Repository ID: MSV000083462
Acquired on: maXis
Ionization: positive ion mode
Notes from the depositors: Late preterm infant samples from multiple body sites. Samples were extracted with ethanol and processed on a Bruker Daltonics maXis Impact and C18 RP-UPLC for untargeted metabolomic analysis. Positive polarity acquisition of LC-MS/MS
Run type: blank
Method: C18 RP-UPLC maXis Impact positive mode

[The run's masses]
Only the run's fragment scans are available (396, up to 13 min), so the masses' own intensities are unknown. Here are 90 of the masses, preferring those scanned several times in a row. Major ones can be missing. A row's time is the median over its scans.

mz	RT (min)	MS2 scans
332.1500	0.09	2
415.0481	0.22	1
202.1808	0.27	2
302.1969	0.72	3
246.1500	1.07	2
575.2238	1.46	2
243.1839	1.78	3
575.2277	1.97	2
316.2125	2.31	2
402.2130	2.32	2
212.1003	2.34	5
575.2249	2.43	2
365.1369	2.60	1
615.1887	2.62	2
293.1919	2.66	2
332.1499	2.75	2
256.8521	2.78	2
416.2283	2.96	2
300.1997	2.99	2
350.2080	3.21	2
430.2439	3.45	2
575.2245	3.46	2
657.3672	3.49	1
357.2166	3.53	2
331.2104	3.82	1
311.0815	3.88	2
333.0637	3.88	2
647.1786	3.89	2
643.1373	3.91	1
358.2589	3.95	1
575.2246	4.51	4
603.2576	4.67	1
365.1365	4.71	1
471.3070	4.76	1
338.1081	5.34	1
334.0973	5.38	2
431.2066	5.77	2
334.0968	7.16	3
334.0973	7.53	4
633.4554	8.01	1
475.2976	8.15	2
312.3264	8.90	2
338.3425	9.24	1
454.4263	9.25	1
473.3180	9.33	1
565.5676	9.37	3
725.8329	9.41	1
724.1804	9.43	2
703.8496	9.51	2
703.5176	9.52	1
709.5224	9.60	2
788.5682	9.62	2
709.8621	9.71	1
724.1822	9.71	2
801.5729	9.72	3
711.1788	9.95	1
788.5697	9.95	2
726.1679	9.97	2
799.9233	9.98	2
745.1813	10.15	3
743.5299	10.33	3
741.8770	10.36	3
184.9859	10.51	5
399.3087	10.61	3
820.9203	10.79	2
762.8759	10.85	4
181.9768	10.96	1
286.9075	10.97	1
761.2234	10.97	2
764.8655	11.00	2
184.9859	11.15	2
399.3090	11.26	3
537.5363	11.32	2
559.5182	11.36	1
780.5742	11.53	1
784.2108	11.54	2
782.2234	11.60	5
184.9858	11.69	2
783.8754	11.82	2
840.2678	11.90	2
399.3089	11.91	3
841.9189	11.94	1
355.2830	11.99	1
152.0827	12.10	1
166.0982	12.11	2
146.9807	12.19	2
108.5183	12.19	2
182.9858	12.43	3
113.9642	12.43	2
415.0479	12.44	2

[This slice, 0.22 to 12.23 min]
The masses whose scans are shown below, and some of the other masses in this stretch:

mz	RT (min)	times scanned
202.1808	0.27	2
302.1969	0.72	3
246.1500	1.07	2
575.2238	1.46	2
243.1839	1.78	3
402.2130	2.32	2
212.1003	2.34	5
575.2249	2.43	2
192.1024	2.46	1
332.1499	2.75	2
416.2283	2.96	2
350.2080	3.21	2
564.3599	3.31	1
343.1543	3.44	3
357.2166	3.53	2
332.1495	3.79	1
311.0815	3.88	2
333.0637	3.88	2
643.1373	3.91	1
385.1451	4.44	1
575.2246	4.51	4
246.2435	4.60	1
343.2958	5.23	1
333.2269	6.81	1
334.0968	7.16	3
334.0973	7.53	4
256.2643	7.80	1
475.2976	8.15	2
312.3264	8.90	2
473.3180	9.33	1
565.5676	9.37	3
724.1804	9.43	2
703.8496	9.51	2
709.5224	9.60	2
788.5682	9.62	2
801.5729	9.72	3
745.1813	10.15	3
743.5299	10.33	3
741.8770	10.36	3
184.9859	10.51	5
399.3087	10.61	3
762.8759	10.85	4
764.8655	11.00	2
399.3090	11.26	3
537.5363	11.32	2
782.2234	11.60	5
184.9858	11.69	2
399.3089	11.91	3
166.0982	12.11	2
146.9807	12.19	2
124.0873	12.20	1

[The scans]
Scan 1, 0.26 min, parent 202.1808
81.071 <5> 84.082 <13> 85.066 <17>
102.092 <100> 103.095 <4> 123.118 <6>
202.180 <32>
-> 4-Hydroxy-1-(2-hydroxyethyl)-2,2,6,6-tetramethylpiperidine, C11H23NO2, [M+H]+, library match (level 2). SMILES CC1(C)CC(O)CC(C)(C)N1CCO.
Peaks:
202.180: C11H24NO2+ (precursor)
123.118: C9H15+
102.092: C5H12NO+ (C6H12O lost)
85.066: C5H9O+ (C6H15NO lost)
84.082: C5H10N+ tetrahydropyridinium (piperidine type)
81.071: C6H9+

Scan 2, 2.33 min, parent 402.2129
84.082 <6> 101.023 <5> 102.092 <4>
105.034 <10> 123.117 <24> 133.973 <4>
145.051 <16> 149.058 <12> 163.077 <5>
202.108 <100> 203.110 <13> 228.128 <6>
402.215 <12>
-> Likely formula C19H31NO8 ([M+H]+, ion C19H32NO8+). Confidence 0.96. Class: Carboxylic acids and derivatives.
Ranked candidates for C19H31NO8 [M+H]+:
0.22 CC1(C)CC(OC(=O)CCC(=O)O)CC(C)(C)N1CCOC(=O)CCC(=O)O (in silico)
0.78 other
Peaks:
402.215: C19H32NO8+ (precursor)
202.108: C9H16NO4+
163.077: C10H11O2+
149.058: C9H9O2+
145.051: C6H9O4+
133.973: C2NO6+
123.117: C9H15+
105.034: C7H5O+
102.092: C5H12NO+
101.023: C4H5O3+
84.082: C5H10N+

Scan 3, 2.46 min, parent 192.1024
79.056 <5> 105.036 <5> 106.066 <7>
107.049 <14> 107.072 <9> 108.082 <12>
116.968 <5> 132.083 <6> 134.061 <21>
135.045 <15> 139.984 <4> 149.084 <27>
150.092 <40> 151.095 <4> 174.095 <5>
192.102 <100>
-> Ion formula C11H14NO2+; adduct and structure open. Confidence 1.00. Class: Pyridines and derivatives.
Peaks:
192.102: C11H14NO2+ (precursor)
150.092: C9H12NO+ (C2H2O lost)
135.045: C8H7O2+ (C3H7N lost)
134.061: C8H8NO+ (C3H6O lost)
132.083: C9H10N+ (C2H4O2 lost)
108.082: C7H10N+ (C4H4O2 lost)
107.049: C7H7O+ (C4H7NO lost)
106.066: C7H8N+ (C4H6O2 lost)
79.056: C6H7+ (C5H7NO2 lost)

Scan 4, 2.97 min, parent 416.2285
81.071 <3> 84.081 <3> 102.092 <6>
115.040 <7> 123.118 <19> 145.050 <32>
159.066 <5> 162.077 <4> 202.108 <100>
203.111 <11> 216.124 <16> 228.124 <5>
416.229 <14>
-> Likely formula C20H33NO8 ([M+H]+, ion C20H34NO8+). Confidence 0.92.
Peaks:
416.229: C20H34NO8+ (precursor)
228.124: C11H18NO4+ (C9H16O4 lost)
216.124: C10H18NO4+
202.108: C9H16NO4+
162.077: C6H12NO4+
159.066: C7H11O4+
145.050: C6H9O4+
123.118: C9H15+
115.040: C5H7O3+
102.092: C5H12NO+

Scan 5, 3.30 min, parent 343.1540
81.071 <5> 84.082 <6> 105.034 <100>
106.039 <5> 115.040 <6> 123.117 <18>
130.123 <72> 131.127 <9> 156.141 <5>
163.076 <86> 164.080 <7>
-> Ion formula C20H23O5+; adduct and structure open. Confidence 0.99. Class: Benzene and substituted derivatives.
Peaks:
163.076: C10H11O2+ (C10H12O3 lost)
123.117: C9H15+
115.040: C5H7O3+
105.034: C7H5O+
81.071: C6H9+

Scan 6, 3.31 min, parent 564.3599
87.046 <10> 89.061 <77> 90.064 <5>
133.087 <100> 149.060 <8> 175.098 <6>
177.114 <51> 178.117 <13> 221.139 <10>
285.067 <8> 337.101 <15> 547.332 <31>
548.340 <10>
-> [M+NH4]+ of C24H50O13. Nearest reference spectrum dodecaethylene glycol, C(COCCOCCOCCOCCOCCOCCOCCOCCOCCOCCO)OCCO; the fit is partial, so an isomer is as likely. Compound class: Organooxygen compounds.
Peaks:
547.332: C24H51O13+ (NH3 lost)
221.139: C10H21O5+
177.114: C8H17O4+
175.098: C8H15O4+
133.087: C6H13O3+
89.061: C4H9O2+
87.046: C4H7O2+

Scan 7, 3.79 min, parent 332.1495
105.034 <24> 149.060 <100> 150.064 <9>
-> Diethylene glycol dibenzoate, O=C(OCCOCCOC(=O)c1ccccc1)c1ccccc1; C18H18O5, [M+NH4]+. No standard was run. Confidence 0.97. Class: Benzene and substituted derivatives.
Ranked candidates for C18H18O5 [M+NH4]+:
0.97 Diethylene glycol dibenzoate, O=C(OCCOCCOC(=O)c1ccccc1)c1ccccc1
0.03 other
Peaks:
149.060: C9H9O2+ (*CCOC(=O)c1ccccc1)
105.034: C7H5O+ benzoyl

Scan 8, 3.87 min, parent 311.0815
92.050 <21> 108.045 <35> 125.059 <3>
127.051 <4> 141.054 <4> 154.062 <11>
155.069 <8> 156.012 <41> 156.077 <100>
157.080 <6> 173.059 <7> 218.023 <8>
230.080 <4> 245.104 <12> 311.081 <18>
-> Likely Sulfadimethoxine, COc1cc(NS(=O)(=O)c2ccc(N)cc2)nc(OC)n1 (C12H14N4O4S, [M+H]+). Confidence 0.79. Class: Benzene and substituted derivatives.
Ranked candidates for C12H14N4O4S [M+H]+:
0.79 Sulfadimethoxine, COc1cc(NS(=O)(=O)c2ccc(N)cc2)nc(OC)n1
0.09 sulphamoprine, COc1cc(OC)nc(NS(=O)(=O)c2ccc(N)cc2)n1
0.05 Sulfadoxine, COc1ncnc(NS(=O)(=O)c2ccc(N)cc2)c1OC
0.07 other
Peaks:
311.081: C12H15N4O4S+ (precursor)
245.104: C12H13N4O2+ (H2O2S lost)
218.023: C6H8N3O4S+ (*S(=O)(=O)Nc1cc(OC)nc(OC)n1)
156.077: C6H10N3O2+ (*Nc1cc(OC)nc(OC)n1)
156.012: C6H6NO2S+ (*S(=O)(=O)c1ccc(N)cc1)
155.069: C8H11O3+ (C4H4N4OS lost)
154.062: C6H8N3O2+ (*Nc1cc(OC)nc(OC)n1)
108.045: C6H6NO+
92.050: C6H6N+ (*c1ccc(N)cc1)

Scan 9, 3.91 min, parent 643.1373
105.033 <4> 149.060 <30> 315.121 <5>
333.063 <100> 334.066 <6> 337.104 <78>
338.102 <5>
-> Appears at about the same time as scan 8, and together they fit one molecule, C12H14N4O4S, as [M+H]+ there and [2M+Na]+ here. So this ion is probably C24H28N8NaO8S2+.

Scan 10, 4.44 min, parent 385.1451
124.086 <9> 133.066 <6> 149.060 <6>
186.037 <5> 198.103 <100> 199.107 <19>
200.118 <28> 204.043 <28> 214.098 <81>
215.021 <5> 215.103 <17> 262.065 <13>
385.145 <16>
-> Likely formula C18H20N6O2S ([M+H]+, ion C18H21N6O2S+). Confidence 0.97. Class: Benzene and substituted derivatives.
Ranked candidates for C18H20N6O2S [M+H]+:
0.23 Cc1cc(C)nc(Nc2ccc(S(=O)(=O)Nc3nc(C)cc(C)n3)cc2)n1 (in silico)
0.77 other
Peaks:
385.145: C18H21N6O2S+ (precursor)
262.065: C12H12N3O2S+ (C6H9N3 lost)
214.098: C12H12N3O+ (C6H9N3OS lost)
200.118: C12H14N3+ (C6H7N3O2S lost)
186.037: C11H8NS+ (C7H13N5O2 lost)
133.066: C9H9O+
124.086: C6H10N3+

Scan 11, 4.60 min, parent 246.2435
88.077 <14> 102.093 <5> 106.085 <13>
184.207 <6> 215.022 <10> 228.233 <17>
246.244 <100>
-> Ion formula C14H32NO2+; adduct and structure open. Confidence 1.00.
Peaks:
246.244: C14H32NO2+ (precursor)
228.233: C14H30NO+ (H2O lost)
184.207: C12H26N+ (C2H6O2 lost)

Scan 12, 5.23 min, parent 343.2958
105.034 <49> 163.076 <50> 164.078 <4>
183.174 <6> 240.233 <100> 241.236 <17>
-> Ion formula C19H39N2O3+; adduct and structure open. Confidence 1.00. Class: Carboxylic acids and derivatives.
Peaks:
240.233: C15H30NO+ (C4H9NO2 lost)
183.174: C12H23O+ (C7H16N2O2 lost)
163.076: C10H11O2+
105.034: C7H5O+

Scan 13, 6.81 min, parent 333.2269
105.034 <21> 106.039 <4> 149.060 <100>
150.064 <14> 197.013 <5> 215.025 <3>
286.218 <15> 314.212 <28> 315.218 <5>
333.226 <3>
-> Ion C17H33O6+; neutral C17H32O6, RDBE 2; structure open.
Peaks:
333.226: C17H33O6+ (precursor)
149.060: C9H9O2+
105.034: C7H5O+

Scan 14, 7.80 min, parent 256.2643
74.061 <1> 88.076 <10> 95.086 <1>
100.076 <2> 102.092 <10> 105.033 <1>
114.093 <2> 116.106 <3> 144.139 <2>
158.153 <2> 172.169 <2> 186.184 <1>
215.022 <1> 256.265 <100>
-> Tentative: Palmitamide (C16H33NO, [M+H]+), CCCCCCCCCCCCCCCC(N)=O, or a close isomer. In shorthand, FA 16:0 amide. Ambiguous: amylamine-C11:0 fits too. Belongs to Lipids and lipid-like molecules / Fatty Acyls.
Peaks:
256.265: C16H34NO+ (precursor)
186.184: C11H24NO+ (C5H10 lost)
172.169: C10H22NO+ (C6H12 lost)
158.153: C9H20NO+ (C7H14 lost)
144.139: C8H18NO+ (C8H16 lost)
116.106: C6H14NO+ (C10H20 lost)
102.092: C5H12NO+ (C11H22 lost)
100.076: C5H10NO+ (C11H24 lost)
88.076: C4H10NO+ (C12H24 lost)
74.061: C3H8NO+ (C13H26 lost)

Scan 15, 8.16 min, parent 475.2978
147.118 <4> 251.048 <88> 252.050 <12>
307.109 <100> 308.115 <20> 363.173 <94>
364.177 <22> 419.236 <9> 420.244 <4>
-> Likely formula C28H43O4P ([M+H]+, ion C28H44O4P+). Confidence 0.90. Class: Organic phosphoric acids and derivatives.
Peaks:
419.236: C24H36O4P+ (C4H8 lost)
363.173: C20H28O4P+ (C8H16 lost)
307.109: C16H20O4P+ (C12H24 lost)

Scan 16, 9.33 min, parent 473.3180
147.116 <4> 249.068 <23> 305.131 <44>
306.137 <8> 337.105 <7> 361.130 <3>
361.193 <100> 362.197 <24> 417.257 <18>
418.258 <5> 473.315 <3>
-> Likely formula C29H45O3P ([M+H]+, ion C29H46O3P+). Confidence 0.94. Class: Benzene and substituted derivatives.
Ranked candidates for C29H45O3P [M+H]+:
0.25 CC(C)(C)c1ccc(OP(C)(=O)Oc2ccc(C(C)(C)C)cc2C(C)(C)C)c(C(C)(C)C)c1
0.14 bis(2,4-ditert-butylphenyl) methyl phosphite, COP(Oc1ccc(C(C)(C)C)cc1C(C)(C)C)Oc1ccc(C(C)(C)C)cc1C(C)(C)C
0.11 Cc1cc(C(C)(C)C)c(OP(O)Oc2ccc(C(C)(C)C)cc2C(C)(C)C)c(C(C)(C)C)c1
0.50 other
Peaks:
473.315: C29H46O3P+ (precursor)
417.257: C25H38O3P+ (C4H8 lost)
361.193: C21H30O3P+ (C8H16 lost)
305.131: C17H22O3P+ (C12H24 lost)

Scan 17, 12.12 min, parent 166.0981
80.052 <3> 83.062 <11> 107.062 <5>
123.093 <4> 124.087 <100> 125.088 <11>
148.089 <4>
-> Likely formula C8H11N3O ([M+H]+, ion C8H12N3O+). Confidence 0.98.
Peaks:
124.087: C6H10N3+ (C2H2O lost)
107.062: C6H7N2+ (C2H5NO lost)
83.062: C4H7N2+ (C4H5NO lost)

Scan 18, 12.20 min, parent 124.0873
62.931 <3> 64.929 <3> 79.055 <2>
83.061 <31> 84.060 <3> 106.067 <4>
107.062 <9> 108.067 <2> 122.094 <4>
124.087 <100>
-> Ion formula C6H10N3+; adduct and structure open. Confidence 1.00. Class: Diazines.
Peaks:
124.087: C6H10N3+ (precursor)
107.062: C6H7N2+ (NH3 lost)
83.061: C4H7N2+ (C2H3N lost)

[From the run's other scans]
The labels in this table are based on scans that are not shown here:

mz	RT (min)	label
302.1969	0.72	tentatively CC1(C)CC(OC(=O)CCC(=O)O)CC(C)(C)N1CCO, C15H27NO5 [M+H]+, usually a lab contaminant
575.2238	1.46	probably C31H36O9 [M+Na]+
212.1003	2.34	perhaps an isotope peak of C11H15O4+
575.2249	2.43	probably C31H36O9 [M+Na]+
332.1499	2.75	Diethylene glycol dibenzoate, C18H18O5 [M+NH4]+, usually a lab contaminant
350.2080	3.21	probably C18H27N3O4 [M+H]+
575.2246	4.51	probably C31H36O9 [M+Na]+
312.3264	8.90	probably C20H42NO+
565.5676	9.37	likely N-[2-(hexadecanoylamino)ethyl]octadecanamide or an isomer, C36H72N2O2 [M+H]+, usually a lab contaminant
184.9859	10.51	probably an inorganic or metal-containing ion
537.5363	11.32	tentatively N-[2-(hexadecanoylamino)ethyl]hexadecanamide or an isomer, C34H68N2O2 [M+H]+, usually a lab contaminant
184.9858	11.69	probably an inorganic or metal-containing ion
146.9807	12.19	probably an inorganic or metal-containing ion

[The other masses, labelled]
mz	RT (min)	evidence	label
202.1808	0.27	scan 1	putatively 4-Hydroxy-1-(2-hydroxyethyl)-2,2,6,6-tetramethylpiperidine, C11H23NO2 [M+H]+, usually a lab contaminant
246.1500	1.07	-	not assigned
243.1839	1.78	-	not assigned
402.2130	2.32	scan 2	probably C19H31NO8 [M+H]+
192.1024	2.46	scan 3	C11H14NO2+
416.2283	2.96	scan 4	probably C20H33NO8 [M+H]+
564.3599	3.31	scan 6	tentatively dodecaethylene glycol or an isomer, C24H50O13 [M+NH4]+, usually a lab contaminant
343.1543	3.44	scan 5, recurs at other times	C20H23O5+ (perhaps background, or a peak's tail)
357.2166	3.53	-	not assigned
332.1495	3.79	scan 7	Diethylene glycol dibenzoate, C18H18O5 [M+NH4]+, usually a lab contaminant
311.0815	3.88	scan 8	likely Sulfadimethoxine, C12H14N4O4S [M+H]+, often an added standard
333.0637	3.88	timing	probably [M+Na]+ of the molecule that gives 311.0815 (likely Sulfadimethoxine), often an added standard
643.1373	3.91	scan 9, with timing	probably [2M+Na]+ of the molecule that gives 311.0815 (likely Sulfadimethoxine), often an added standard
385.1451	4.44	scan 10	probably C18H20N6O2S [M+H]+
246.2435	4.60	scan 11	C14H32NO2+
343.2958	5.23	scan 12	C19H39N2O3+
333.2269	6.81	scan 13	C17H33O6+
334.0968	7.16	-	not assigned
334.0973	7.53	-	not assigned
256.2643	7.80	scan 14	tentatively Palmitamide or an isomer, C16H33NO [M+H]+, usually a lab contaminant
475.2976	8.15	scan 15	probably C28H43O4P [M+H]+
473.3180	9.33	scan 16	probably C29H45O3P [M+H]+
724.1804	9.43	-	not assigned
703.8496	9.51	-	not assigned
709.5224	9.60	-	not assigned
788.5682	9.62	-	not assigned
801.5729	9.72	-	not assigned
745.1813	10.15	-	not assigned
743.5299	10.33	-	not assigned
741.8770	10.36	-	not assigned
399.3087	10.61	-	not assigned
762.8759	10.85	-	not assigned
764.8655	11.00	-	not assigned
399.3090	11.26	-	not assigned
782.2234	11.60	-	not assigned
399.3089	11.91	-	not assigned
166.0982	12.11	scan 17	probably C8H11N3O [M+H]+
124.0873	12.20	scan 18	C6H10N3+

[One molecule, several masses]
- At 3.88 min, 3 masses probably come from one molecule, likely Sulfadimethoxine (C12H14N4O4S), often an added standard: 311.0815 [M+H]+, 333.0637 [M+Na]+ and 643.1373 [2M+Na]+.